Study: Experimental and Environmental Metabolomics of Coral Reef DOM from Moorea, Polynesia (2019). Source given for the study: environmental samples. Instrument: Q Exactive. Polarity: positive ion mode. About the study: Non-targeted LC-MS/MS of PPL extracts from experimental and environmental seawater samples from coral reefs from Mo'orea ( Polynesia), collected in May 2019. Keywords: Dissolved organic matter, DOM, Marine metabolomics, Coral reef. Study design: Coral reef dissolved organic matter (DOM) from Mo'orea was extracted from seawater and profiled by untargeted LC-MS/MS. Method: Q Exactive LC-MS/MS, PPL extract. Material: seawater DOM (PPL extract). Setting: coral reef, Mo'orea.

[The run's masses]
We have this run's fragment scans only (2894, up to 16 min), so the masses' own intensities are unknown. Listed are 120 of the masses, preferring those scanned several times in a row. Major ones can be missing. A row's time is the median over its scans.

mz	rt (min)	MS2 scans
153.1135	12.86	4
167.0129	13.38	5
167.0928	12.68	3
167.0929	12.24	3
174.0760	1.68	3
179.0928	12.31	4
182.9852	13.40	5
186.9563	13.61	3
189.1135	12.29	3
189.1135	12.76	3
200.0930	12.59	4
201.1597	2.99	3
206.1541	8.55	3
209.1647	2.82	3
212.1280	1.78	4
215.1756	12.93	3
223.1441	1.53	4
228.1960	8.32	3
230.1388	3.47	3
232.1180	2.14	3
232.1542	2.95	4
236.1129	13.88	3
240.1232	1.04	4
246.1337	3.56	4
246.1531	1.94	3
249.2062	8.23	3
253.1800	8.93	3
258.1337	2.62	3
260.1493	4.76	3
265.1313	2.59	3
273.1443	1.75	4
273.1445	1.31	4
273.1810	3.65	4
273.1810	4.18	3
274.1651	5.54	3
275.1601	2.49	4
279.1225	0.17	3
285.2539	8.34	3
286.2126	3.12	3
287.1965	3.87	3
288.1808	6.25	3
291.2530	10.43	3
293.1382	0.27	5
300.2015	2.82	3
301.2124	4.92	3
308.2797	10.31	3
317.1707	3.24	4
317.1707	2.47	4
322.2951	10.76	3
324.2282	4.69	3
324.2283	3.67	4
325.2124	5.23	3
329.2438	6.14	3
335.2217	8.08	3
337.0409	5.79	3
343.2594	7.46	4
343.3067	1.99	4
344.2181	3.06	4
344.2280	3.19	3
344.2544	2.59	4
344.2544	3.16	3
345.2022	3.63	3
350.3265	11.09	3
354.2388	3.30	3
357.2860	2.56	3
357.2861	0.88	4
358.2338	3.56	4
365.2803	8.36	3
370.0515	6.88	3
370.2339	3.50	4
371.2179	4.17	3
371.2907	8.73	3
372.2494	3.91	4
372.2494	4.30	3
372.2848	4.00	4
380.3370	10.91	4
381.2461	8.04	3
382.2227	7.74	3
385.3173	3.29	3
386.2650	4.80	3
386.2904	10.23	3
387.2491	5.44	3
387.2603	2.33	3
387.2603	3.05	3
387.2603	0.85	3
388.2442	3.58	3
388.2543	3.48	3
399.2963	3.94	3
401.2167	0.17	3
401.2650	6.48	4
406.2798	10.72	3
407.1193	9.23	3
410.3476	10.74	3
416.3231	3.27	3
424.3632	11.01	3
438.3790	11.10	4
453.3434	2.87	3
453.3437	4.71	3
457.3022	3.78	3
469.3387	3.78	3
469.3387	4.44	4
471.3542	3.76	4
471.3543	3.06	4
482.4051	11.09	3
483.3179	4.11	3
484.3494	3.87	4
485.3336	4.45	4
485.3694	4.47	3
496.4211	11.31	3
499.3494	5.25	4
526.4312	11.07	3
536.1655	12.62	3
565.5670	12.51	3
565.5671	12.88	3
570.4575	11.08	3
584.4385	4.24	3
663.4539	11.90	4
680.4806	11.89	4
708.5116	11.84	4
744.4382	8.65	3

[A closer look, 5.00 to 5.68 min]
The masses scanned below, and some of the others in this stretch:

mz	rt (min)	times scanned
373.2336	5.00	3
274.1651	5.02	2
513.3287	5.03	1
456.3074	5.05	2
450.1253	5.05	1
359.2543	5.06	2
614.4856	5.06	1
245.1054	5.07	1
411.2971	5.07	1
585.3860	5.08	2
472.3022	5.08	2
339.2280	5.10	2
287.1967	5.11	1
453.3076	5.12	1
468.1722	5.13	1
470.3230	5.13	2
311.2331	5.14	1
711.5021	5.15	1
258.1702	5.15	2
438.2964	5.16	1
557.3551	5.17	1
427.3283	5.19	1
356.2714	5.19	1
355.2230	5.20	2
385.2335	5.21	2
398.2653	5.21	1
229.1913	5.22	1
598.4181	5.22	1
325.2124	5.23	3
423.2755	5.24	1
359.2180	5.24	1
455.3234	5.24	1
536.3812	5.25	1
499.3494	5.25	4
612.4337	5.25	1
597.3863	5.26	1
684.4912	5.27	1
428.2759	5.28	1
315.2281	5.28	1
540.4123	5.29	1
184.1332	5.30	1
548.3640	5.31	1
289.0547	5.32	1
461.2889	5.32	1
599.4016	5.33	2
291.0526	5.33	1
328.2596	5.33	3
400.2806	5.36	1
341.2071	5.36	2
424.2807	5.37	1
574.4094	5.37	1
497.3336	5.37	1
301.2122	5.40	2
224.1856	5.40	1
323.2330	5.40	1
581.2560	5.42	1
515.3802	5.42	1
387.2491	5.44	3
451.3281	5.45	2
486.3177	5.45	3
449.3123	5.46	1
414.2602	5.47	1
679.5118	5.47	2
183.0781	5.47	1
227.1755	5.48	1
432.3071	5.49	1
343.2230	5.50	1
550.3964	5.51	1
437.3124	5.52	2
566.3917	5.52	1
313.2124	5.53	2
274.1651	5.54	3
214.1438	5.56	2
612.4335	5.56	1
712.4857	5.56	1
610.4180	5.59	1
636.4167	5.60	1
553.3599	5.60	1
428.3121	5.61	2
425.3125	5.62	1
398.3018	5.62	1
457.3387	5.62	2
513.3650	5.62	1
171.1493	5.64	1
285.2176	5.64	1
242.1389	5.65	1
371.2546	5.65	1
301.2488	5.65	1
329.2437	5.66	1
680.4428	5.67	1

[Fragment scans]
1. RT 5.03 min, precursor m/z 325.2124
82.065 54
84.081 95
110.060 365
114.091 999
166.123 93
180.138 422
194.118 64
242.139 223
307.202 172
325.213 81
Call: Best ion formula, uncertain: C17H29N2O4+.
Peak formulas, by exact mass: 82.065: C5H8N+ | 84.081: C5H10N+ | 110.060: C6H8NO+ | 114.091: C6H12NO+ | 166.123: C10H16NO+ | 180.138: C11H18NO+ | 194.118: C11H16NO2+ | 242.139: C12H20NO4+ (C5H9N lost) | 307.202: C17H27N2O3+ (H2O lost) | 325.213: C17H29N2O4+ precursor

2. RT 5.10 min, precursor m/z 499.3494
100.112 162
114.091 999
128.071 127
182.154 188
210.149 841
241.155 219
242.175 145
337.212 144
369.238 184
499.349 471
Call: C25H47N4O6+; most likely C25H46N4O6 as [M+H]+. No structure assigned. Class: Fatty Acyls.
Peak formulas, by exact mass: 100.112: C6H14N+ | 114.091: C6H12NO+ | 182.154: C11H20NO+ | 210.149: C12H20NO2+ | 241.155: C12H21N2O3+ | 242.175: C13H24NO3+ | 337.212: C18H29N2O4+ | 369.238: C19H33N2O5+ | 499.349: C25H47N4O6+ precursor

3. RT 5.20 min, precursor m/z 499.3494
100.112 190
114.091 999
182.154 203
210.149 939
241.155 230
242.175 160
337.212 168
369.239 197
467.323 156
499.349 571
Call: C25H47N4O6+; most likely C25H46N4O6 as [M+H]+. No structure assigned. Class: Fatty Acyls.
Peak formulas, by exact mass: 100.112: C6H14N+ | 114.091: C6H12NO+ | 182.154: C11H20NO+ | 210.149: C12H20NO2+ | 241.155: C12H21N2O3+ | 242.175: C13H24NO3+ | 337.212: C18H29N2O4+ | 369.239: C19H33N2O5+ | 467.323: C24H43N4O5+ (CH4O lost) | 499.349: C25H47N4O6+ precursor

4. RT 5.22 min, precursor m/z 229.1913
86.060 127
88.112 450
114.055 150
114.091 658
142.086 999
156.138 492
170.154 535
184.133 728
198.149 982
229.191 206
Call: The ion is C12H25N2O2+.
Peak formulas, by exact mass: 86.060: C4H8NO+ | 88.112: C5H14N+ | 114.055: C5H8NO2+ | 114.091: C6H12NO+ | 142.086: C7H12NO2+ (C5H13N lost) | 156.138: C9H18NO+ (C3H7NO lost) | 170.154: C10H20NO+ (C2H5NO lost) | 184.133: C10H18NO2+ (C2H7N lost) | 198.149: C11H20NO2+ (CH5N lost) | 229.191: C12H25N2O2+ precursor

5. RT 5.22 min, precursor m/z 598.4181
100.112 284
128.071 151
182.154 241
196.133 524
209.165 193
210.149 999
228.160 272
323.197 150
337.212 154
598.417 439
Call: C30H56N5O7+; most likely C30H55N5O7 as [M+H]+. No structure assigned.
Peak formulas, by exact mass: 100.112: C6H14N+ | 182.154: C11H20NO+ | 196.133: C11H18NO2+ | 209.165: C12H21N2O+ | 210.149: C12H20NO2+ | 228.160: C12H22NO3+ | 323.197: C17H27N2O4+ | 337.212: C18H29N2O4+ | 598.417: C30H56N5O7+ precursor

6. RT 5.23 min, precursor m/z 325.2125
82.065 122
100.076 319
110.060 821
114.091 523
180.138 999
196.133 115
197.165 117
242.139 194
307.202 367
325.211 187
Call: The ion is C17H29N2O4+.
Peak formulas, by exact mass: 82.065: C5H8N+ | 100.076: C5H10NO+ | 110.060: C6H8NO+ | 114.091: C6H12NO+ | 180.138: C11H18NO+ | 196.133: C11H18NO2+ | 197.165: C11H21N2O+ | 242.139: C12H20NO4+ (C5H9N lost) | 307.202: C17H27N2O3+ (H2O lost) | 325.211: C17H29N2O4+ precursor

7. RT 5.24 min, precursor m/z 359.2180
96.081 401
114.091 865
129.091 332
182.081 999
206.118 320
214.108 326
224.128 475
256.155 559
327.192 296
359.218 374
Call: C17H31N2O6+; most likely C17H30N2O6 as [M+H]+. No structure assigned.
Peak formulas, by exact mass: 96.081: C6H10N+ | 114.091: C6H12NO+ | 129.091: C7H13O2+ | 182.081: C9H12NO3+ | 214.108: C10H16NO4+ | 224.128: C12H18NO3+ | 256.155: C13H22NO4+ | 327.192: C16H27N2O5+ (CH4O lost) | 359.218: C17H31N2O6+ precursor

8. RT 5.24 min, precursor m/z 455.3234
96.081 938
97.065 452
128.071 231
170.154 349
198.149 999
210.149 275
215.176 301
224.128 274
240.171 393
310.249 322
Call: Best ion formula, uncertain: C23H43N4O5+.
Peak formulas, by exact mass: 96.081: C6H10N+ | 97.065: C6H9O+ | 170.154: C10H20NO+ | 198.149: C11H20NO2+ | 210.149: C12H20NO2+ | 215.176: C11H23N2O2+ | 224.128: C12H18NO3+ | 240.171: C12H22N3O2+ | 310.249: C17H32N3O2+

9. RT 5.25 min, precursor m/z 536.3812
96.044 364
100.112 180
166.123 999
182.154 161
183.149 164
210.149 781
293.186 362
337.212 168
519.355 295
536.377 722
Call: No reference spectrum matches. No formula scored well. Neutral losses: NH3 to 519.355. By mass alone: 166.123 C10H16NO+, 100.112 C6H14N+, 96.044 C5H6NO+.

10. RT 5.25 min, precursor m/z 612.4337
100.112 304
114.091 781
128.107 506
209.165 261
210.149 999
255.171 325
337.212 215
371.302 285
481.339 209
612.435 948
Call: C31H58N5O7+; most likely C31H57N5O7 as [M+H]+. No structure assigned.
Peak formulas, by exact mass: 100.112: C6H14N+ | 114.091: C6H12NO+ | 128.107: C7H14NO+ | 209.165: C12H21N2O+ | 210.149: C12H20NO2+ | 255.171: C13H23N2O3+ | 337.212: C18H29N2O4+ | 371.302: C19H39N4O3+ | 481.339: C25H45N4O5+ | 612.435: C31H58N5O7+ precursor

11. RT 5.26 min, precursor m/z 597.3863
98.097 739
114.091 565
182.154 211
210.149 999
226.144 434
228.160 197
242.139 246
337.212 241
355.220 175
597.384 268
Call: Ion C30H53N4O8+; neutral C30H52N4O8, RDBE 7; structure open.
Peak formulas, by exact mass: 98.097: C6H12N+ | 114.091: C6H12NO+ | 182.154: C11H20NO+ | 210.149: C12H20NO2+ | 226.144: C12H20NO3+ | 228.160: C12H22NO3+ | 242.139: C12H20NO4+ | 337.212: C18H29N2O4+ | 597.384: C30H53N4O8+ precursor

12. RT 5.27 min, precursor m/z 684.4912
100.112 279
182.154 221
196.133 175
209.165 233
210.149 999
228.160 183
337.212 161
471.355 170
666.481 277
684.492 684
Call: Best ion formula, uncertain: C35H66N5O8+.
Peak formulas, by exact mass: 100.112: C6H14N+ | 182.154: C11H20NO+ | 196.133: C11H18NO2+ | 209.165: C12H21N2O+ | 210.149: C12H20NO2+ | 228.160: C12H22NO3+ | 337.212: C18H29N2O4+ | 471.355: C24H47N4O5+ | 666.481: C35H64N5O7+ (H2O lost) | 684.492: C35H66N5O8+ precursor

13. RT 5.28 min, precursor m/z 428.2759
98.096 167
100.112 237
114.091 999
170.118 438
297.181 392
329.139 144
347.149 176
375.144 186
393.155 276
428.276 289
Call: Best ion formula, uncertain: C21H38N3O6+. Another ion of the same compound would help confirm this.
Peak formulas, by exact mass: 98.096: C6H12N+ | 100.112: C6H14N+ | 114.091: C6H12NO+ | 170.118: C9H16NO2+ | 297.181: C15H25N2O4+ | 428.276: C21H38N3O6+ precursor

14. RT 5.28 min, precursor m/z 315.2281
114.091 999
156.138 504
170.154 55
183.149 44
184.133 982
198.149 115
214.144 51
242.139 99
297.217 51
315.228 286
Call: C16H31N2O4+; most likely C16H30N2O4 as [M+H]+. No structure assigned.
Peak formulas, by exact mass: 114.091: C6H12NO+ | 156.138: C9H18NO+ | 170.154: C10H20NO+ | 183.149: C10H19N2O+ | 184.133: C10H18NO2+ | 198.149: C11H20NO2+ | 214.144: C11H20NO3+ | 242.139: C12H20NO4+ (C4H11N lost) | 297.217: C16H29N2O3+ (H2O lost) | 315.228: C16H31N2O4+ precursor
Structure candidates for C16H30N2O4 [M+H]+, most likely first: CCCCNC(=O)CCCCC(=O)NCCCCCC(=O)O (in silico) 21% | something else 79%

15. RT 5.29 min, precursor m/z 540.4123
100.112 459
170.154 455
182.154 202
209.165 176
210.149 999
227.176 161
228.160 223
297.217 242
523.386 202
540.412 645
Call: Best ion formula, uncertain: C28H54N5O5+.
Peak formulas, by exact mass: 100.112: C6H14N+ | 170.154: C10H20NO+ | 182.154: C11H20NO+ | 209.165: C12H21N2O+ | 210.149: C12H20NO2+ | 227.176: C12H23N2O2+ | 228.160: C12H22NO3+ | 297.217: C16H29N2O3+ | 523.386: C28H51N4O5+ (NH3 lost) | 540.412: C28H54N5O5+ precursor

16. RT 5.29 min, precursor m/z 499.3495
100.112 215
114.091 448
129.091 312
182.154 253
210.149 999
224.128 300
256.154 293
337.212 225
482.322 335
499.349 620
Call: C25H47N4O6+; most likely C25H46N4O6 as [M+H]+. No structure assigned.
Peak formulas, by exact mass: 100.112: C6H14N+ | 114.091: C6H12NO+ | 129.091: C7H13O2+ | 182.154: C11H20NO+ | 210.149: C12H20NO2+ | 224.128: C12H18NO3+ | 256.154: C13H22NO4+ | 337.212: C18H29N2O4+ | 482.322: C25H44N3O6+ (NH3 lost) | 499.349: C25H47N4O6+ precursor

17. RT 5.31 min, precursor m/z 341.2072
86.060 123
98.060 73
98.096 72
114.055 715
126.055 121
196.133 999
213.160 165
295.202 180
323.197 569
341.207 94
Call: The ion is C17H29N2O5+.
Peak formulas, by exact mass: 86.060: C4H8NO+ | 98.060: C5H8NO+ | 98.096: C6H12N+ | 114.055: C5H8NO2+ | 126.055: C6H8NO2+ | 196.133: C11H18NO2+ | 213.160: C11H21N2O2+ | 295.202: C16H27N2O3+ (CH2O2 lost) | 323.197: C17H27N2O4+ (H2O lost) | 341.207: C17H29N2O5+ precursor

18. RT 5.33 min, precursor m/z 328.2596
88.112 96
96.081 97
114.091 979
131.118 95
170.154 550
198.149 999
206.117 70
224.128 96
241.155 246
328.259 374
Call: C17H34N3O3+; most likely C17H33N3O3 as [M+H]+. No structure assigned.
Peak formulas, by exact mass: 88.112: C5H14N+ | 96.081: C6H10N+ | 114.091: C6H12NO+ | 131.118: C6H15N2O+ | 170.154: C10H20NO+ | 198.149: C11H20NO2+ | 241.155: C12H21N2O3+ (C5H13N lost) | 328.259: C17H34N3O3+ precursor

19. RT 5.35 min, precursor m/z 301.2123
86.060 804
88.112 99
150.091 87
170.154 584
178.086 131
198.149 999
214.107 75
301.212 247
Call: C15H29N2O4+; most likely C15H28N2O4 as [M+H]+. No structure assigned.
Peak formulas, by exact mass: 86.060: C4H8NO+ | 88.112: C5H14N+ | 150.091: C9H12NO+ | 170.154: C10H20NO+ | 198.149: C11H20NO2+ | 214.107: C10H16NO4+ (C5H13N lost) | 301.212: C15H29N2O4+ precursor
Structure candidates for C15H28N2O4 [M+H]+, most likely first: CCCCCNC(=O)CCCCC(=O)NCCCC(=O)O (in silico) 13% | something else 87%

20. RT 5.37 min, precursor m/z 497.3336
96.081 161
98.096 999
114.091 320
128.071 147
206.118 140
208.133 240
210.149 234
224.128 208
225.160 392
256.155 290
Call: Best ion formula, uncertain: C25H45N4O6+.
Peak formulas, by exact mass: 96.081: C6H10N+ | 98.096: C6H12N+ | 114.091: C6H12NO+ | 206.118: C12H16NO2+ | 208.133: C12H18NO2+ | 210.149: C12H20NO2+ | 224.128: C12H18NO3+ | 225.160: C12H21N2O2+ | 256.155: C13H22NO4+

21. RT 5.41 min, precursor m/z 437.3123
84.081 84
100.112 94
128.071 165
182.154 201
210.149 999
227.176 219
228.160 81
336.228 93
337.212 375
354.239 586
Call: The ion is C23H41N4O4+.
Peak formulas, by exact mass: 84.081: C5H10N+ | 100.112: C6H14N+ | 182.154: C11H20NO+ | 210.149: C12H20NO2+ | 227.176: C12H23N2O2+ | 228.160: C12H22NO3+ | 336.228: C18H30N3O3+ | 337.212: C18H29N2O4+ | 354.239: C18H32N3O4+ (C5H9N lost)

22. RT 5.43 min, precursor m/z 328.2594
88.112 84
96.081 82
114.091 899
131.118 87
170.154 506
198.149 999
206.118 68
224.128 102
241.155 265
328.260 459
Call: C17H34N3O3+; most likely C17H33N3O3 as [M+H]+. No structure assigned.
Peak formulas, by exact mass: 88.112: C5H14N+ | 96.081: C6H10N+ | 114.091: C6H12NO+ | 131.118: C6H15N2O+ | 170.154: C10H20NO+ | 198.149: C11H20NO2+ | 241.155: C12H21N2O3+ (C5H13N lost) | 328.260: C17H34N3O3+ precursor

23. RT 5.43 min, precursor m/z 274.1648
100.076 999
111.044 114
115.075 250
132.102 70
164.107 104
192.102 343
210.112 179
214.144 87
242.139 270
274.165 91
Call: C13H24NO5+; most likely C13H23NO5 as [M+H]+. No structure assigned.
Peak formulas, by exact mass: 100.076: C5H10NO+ | 111.044: C6H7O2+ | 115.075: C6H11O2+ | 132.102: C6H14NO2+ | 164.107: C10H14NO+ | 192.102: C11H14NO2+ | 210.112: C11H16NO3+ | 214.144: C11H20NO3+ (C2H4O2 lost) | 242.139: C12H20NO4+ (CH4O lost) | 274.165: C13H24NO5+ precursor

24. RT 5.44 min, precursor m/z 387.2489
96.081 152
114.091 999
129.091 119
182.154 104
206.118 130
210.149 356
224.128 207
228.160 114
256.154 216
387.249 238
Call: The ion is C19H35N2O6+.
Peak formulas, by exact mass: 96.081: C6H10N+ | 114.091: C6H12NO+ | 129.091: C7H13O2+ | 182.154: C11H20NO+ | 206.118: C12H16NO2+ | 210.149: C12H20NO2+ | 224.128: C12H18NO3+ | 228.160: C12H22NO3+ | 256.154: C13H22NO4+ | 387.249: C19H35N2O6+ precursor

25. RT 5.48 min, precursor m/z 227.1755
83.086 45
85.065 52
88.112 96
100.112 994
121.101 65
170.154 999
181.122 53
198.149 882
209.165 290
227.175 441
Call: The ion is C12H23N2O2+.
Peak formulas, by exact mass: 83.086: C6H11+ | 85.065: C5H9O+ | 88.112: C5H14N+ | 100.112: C6H14N+ | 121.101: C9H13+ | 170.154: C10H20NO+ (C2H3NO lost) | 181.122: C11H17O2+ (CH6N2 lost) | 198.149: C11H20NO2+ (CH3N lost) | 209.165: C12H21N2O+ (H2O lost) | 227.175: C12H23N2O2+ precursor

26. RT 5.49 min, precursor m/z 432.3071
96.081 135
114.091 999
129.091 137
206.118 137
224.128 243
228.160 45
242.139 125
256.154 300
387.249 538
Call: C21H42N3O6+; most likely C21H38N2O6 as [M+NH4]+. No structure assigned.
Peak formulas, by exact mass: 96.081: C6H10N+ | 114.091: C6H12NO+ | 129.091: C7H13O2+ | 206.118: C12H16NO2+ | 224.128: C12H18NO3+ | 228.160: C12H22NO3+ | 242.139: C12H20NO4+ | 256.154: C13H22NO4+ | 387.249: C19H35N2O6+ (C2H7N lost)

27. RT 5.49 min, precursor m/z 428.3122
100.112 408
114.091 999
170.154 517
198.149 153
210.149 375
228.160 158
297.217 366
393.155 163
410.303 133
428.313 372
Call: C22H42N3O5+; most likely C22H41N3O5 as [M+H]+. No structure assigned.
Peak formulas, by exact mass: 100.112: C6H14N+ | 114.091: C6H12NO+ | 170.154: C10H20NO+ | 198.149: C11H20NO2+ | 210.149: C12H20NO2+ | 228.160: C12H22NO3+ | 297.217: C16H29N2O3+ | 428.313: C22H42N3O5+ precursor

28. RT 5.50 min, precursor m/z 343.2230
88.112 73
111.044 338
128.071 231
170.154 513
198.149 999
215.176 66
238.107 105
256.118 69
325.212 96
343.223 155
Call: C17H31N2O5+; most likely C17H30N2O5 as [M+H]+. No structure assigned.
Peak formulas, by exact mass: 88.112: C5H14N+ | 111.044: C6H7O2+ | 170.154: C10H20NO+ | 198.149: C11H20NO2+ | 215.176: C11H23N2O2+ | 256.118: C12H18NO5+ (C5H13N lost) | 325.212: C17H29N2O4+ (H2O lost) | 343.223: C17H31N2O5+ precursor

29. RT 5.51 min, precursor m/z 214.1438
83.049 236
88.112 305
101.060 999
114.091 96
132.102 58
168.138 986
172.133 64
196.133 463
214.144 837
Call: The ion is C11H20NO3+.
Peak formulas, by exact mass: 83.049: C5H7O+ | 88.112: C5H14N+ | 101.060: C5H9O2+ | 114.091: C6H12NO+ | 132.102: C6H14NO2+ (C5H6O lost) | 168.138: C10H18NO+ (CH2O2 lost) | 172.133: C9H18NO2+ (C2H2O lost) | 196.133: C11H18NO2+ (H2O lost) | 214.144: C11H20NO3+ precursor

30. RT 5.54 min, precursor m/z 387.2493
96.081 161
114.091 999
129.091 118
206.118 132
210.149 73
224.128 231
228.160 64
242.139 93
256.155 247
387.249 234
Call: The ion is C19H35N2O6+.
Peak formulas, by exact mass: 96.081: C6H10N+ | 114.091: C6H12NO+ | 129.091: C7H13O2+ | 206.118: C12H16NO2+ | 210.149: C12H20NO2+ | 224.128: C12H18NO3+ | 228.160: C12H22NO3+ | 242.139: C12H20NO4+ | 256.155: C13H22NO4+ | 387.249: C19H35N2O6+ precursor

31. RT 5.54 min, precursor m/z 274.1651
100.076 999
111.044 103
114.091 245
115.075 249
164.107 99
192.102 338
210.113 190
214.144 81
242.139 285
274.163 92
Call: C13H24NO5+; most likely C13H23NO5 as [M+H]+. No structure assigned.
Peak formulas, by exact mass: 100.076: C5H10NO+ | 111.044: C6H7O2+ | 114.091: C6H12NO+ | 115.075: C6H11O2+ | 164.107: C10H14NO+ | 192.102: C11H14NO2+ | 210.113: C11H16NO3+ | 214.144: C11H20NO3+ (C2H4O2 lost) | 242.139: C12H20NO4+ (CH4O lost) | 274.163: C13H24NO5+ precursor

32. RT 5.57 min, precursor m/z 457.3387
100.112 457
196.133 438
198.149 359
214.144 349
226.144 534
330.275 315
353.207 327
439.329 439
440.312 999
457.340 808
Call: The ion is C23H45N4O5+.
Peak formulas, by exact mass: 100.112: C6H14N+ | 196.133: C11H18NO2+ | 198.149: C11H20NO2+ | 214.144: C11H20NO3+ | 226.144: C12H20NO3+ | 330.275: C17H36N3O3+ | 439.329: C23H43N4O4+ (H2O lost) | 440.312: C23H42N3O5+ (NH3 lost) | 457.340: C23H45N4O5+ precursor

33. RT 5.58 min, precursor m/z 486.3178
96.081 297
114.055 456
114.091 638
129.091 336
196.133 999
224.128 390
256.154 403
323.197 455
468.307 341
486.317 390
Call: C24H44N3O7+; most likely C24H43N3O7 as [M+H]+. No structure assigned.
Peak formulas, by exact mass: 96.081: C6H10N+ | 114.055: C5H8NO2+ | 114.091: C6H12NO+ | 129.091: C7H13O2+ | 196.133: C11H18NO2+ | 224.128: C12H18NO3+ | 256.154: C13H22NO4+ | 323.197: C17H27N2O4+ | 468.307: C24H42N3O6+ (H2O lost) | 486.317: C24H44N3O7+ precursor

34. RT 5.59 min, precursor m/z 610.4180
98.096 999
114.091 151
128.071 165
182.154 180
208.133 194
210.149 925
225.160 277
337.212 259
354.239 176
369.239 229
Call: Best ion formula, uncertain: C31H56N5O7+.
Peak formulas, by exact mass: 98.096: C6H12N+ | 114.091: C6H12NO+ | 182.154: C11H20NO+ | 208.133: C12H18NO2+ | 210.149: C12H20NO2+ | 225.160: C12H21N2O2+ | 337.212: C18H29N2O4+ | 354.239: C18H32N3O4+ | 369.239: C19H33N2O5+

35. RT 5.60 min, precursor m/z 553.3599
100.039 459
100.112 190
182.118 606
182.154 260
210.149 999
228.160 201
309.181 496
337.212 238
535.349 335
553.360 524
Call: C28H49N4O7+; most likely C28H48N4O7 as [M+H]+. No structure assigned.
Peak formulas, by exact mass: 100.039: C4H6NO2+ | 100.112: C6H14N+ | 182.118: C10H16NO2+ | 182.154: C11H20NO+ | 210.149: C12H20NO2+ | 228.160: C12H22NO3+ | 309.181: C16H25N2O4+ | 337.212: C18H29N2O4+ | 535.349: C28H47N4O6+ (H2O lost) | 553.360: C28H49N4O7+ precursor

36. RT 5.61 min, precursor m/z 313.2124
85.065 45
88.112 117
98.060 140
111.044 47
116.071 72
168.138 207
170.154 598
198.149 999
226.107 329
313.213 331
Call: C16H29N2O4+; most likely C16H28N2O4 as [M+H]+. No structure assigned.
Peak formulas, by exact mass: 85.065: C5H9O+ | 88.112: C5H14N+ | 98.060: C5H8NO+ | 111.044: C6H7O2+ | 116.071: C5H10NO2+ | 168.138: C10H18NO+ | 170.154: C10H20NO+ | 198.149: C11H20NO2+ | 226.107: C11H16NO4+ (C5H13N lost) | 313.213: C16H29N2O4+ precursor

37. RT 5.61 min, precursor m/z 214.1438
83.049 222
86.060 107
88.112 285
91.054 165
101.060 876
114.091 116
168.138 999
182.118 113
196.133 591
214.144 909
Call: The ion is C11H20NO3+.
Peak formulas, by exact mass: 83.049: C5H7O+ | 86.060: C4H8NO+ | 88.112: C5H14N+ | 91.054: C7H7+ | 101.060: C5H9O2+ | 114.091: C6H12NO+ | 168.138: C10H18NO+ (CH2O2 lost) | 182.118: C10H16NO2+ (CH4O lost) | 196.133: C11H18NO2+ (H2O lost) | 214.144: C11H20NO3+ precursor

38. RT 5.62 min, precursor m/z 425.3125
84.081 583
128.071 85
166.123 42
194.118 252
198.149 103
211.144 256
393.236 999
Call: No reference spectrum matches. No formula scored well. By mass alone: 84.081 C5H10N+.

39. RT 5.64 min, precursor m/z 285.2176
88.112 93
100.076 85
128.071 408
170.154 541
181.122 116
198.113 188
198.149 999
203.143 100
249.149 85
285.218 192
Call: Best ion formula, uncertain: C15H29N2O3+.
Peak formulas, by exact mass: 88.112: C5H14N+ | 100.076: C5H10NO+ | 170.154: C10H20NO+ | 181.122: C11H17O2+ | 198.113: C10H16NO3+ (C5H13N lost) | 198.149: C11H20NO2+ (C4H9NO lost) | 203.143: C14H19O+ | 285.218: C15H29N2O3+ precursor

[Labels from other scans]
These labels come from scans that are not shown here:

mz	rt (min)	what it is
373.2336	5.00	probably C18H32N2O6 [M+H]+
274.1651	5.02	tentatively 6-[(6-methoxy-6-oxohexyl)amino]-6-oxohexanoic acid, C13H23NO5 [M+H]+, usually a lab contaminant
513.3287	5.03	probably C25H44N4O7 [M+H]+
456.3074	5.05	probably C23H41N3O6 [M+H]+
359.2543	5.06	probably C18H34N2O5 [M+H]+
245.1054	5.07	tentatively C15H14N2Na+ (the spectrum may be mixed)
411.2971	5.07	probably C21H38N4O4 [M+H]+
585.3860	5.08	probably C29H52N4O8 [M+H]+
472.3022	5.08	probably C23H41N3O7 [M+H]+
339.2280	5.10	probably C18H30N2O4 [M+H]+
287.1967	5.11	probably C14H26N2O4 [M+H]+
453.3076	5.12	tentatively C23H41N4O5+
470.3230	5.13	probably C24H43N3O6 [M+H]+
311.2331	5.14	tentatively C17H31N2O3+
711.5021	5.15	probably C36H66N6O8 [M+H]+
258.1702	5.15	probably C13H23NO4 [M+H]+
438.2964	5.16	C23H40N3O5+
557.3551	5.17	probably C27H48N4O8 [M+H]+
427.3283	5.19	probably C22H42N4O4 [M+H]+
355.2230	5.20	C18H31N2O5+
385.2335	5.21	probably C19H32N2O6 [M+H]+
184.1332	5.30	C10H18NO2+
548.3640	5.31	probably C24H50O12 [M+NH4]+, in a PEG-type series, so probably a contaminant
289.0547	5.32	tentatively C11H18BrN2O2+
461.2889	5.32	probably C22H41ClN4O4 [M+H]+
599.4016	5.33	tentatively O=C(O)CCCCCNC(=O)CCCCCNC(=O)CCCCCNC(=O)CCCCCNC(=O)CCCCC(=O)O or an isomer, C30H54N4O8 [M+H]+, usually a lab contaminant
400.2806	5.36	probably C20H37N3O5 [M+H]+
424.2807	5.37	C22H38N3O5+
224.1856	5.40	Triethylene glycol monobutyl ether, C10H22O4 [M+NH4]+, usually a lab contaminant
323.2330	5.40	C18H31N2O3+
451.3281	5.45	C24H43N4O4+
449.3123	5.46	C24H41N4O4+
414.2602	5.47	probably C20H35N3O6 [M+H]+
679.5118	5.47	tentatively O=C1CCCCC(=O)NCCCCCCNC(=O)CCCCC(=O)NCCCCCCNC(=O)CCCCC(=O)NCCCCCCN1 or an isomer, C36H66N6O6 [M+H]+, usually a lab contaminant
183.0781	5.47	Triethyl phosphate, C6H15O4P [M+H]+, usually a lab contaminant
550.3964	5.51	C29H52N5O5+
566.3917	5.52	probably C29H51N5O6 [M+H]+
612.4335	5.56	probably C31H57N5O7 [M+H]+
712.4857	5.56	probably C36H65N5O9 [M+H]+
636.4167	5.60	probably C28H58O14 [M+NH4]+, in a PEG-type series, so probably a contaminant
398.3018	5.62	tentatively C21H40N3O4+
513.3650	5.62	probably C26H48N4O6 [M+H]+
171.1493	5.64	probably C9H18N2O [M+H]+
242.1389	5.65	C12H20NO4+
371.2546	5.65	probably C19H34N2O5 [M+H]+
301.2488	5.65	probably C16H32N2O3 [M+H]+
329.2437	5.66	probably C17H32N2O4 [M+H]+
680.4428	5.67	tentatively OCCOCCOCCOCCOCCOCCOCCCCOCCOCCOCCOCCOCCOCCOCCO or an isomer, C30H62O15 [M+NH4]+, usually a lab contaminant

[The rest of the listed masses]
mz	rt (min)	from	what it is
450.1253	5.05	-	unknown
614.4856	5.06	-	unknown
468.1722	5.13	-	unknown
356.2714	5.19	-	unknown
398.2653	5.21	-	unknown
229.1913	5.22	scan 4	C12H25N2O2+
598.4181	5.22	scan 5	probably C30H55N5O7 [M+H]+
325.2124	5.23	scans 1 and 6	tentatively C17H29N2O4+
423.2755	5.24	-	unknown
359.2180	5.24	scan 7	probably C17H30N2O6 [M+H]+
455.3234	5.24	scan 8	tentatively C23H43N4O5+
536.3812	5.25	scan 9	unknown
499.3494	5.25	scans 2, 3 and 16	probably C25H46N4O6 [M+H]+
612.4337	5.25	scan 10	probably C31H57N5O7 [M+H]+
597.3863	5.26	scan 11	C30H53N4O8+
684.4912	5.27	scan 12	tentatively C35H66N5O8+
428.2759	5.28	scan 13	tentatively C21H38N3O6+
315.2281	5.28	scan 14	probably C16H30N2O4 [M+H]+
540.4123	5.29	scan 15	tentatively C28H54N5O5+
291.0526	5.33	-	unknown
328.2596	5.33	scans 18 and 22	probably C17H33N3O3 [M+H]+
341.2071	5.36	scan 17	C17H29N2O5+
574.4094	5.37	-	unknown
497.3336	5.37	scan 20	tentatively C25H45N4O6+
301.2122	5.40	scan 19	probably C15H28N2O4 [M+H]+
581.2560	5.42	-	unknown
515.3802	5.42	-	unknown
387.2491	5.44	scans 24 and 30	C19H35N2O6+
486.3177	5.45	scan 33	probably C24H43N3O7 [M+H]+
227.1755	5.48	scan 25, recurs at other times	C12H23N2O2+ (perhaps background, or a peak's tail)
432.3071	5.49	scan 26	probably C21H38N2O6 [M+NH4]+
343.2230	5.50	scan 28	probably C17H30N2O5 [M+H]+
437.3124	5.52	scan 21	C23H41N4O4+
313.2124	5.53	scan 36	probably C16H28N2O4 [M+H]+
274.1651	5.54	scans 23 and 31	probably C13H23NO5 [M+H]+
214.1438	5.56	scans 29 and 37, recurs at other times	C11H20NO3+ (perhaps background, or a peak's tail)
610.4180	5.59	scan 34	tentatively C31H56N5O7+
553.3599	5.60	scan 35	probably C28H48N4O7 [M+H]+
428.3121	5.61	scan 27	probably C22H41N3O5 [M+H]+
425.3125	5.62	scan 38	unknown
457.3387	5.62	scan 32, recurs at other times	C23H45N4O5+ (perhaps background, or a peak's tail)
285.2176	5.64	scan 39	tentatively C15H29N2O3+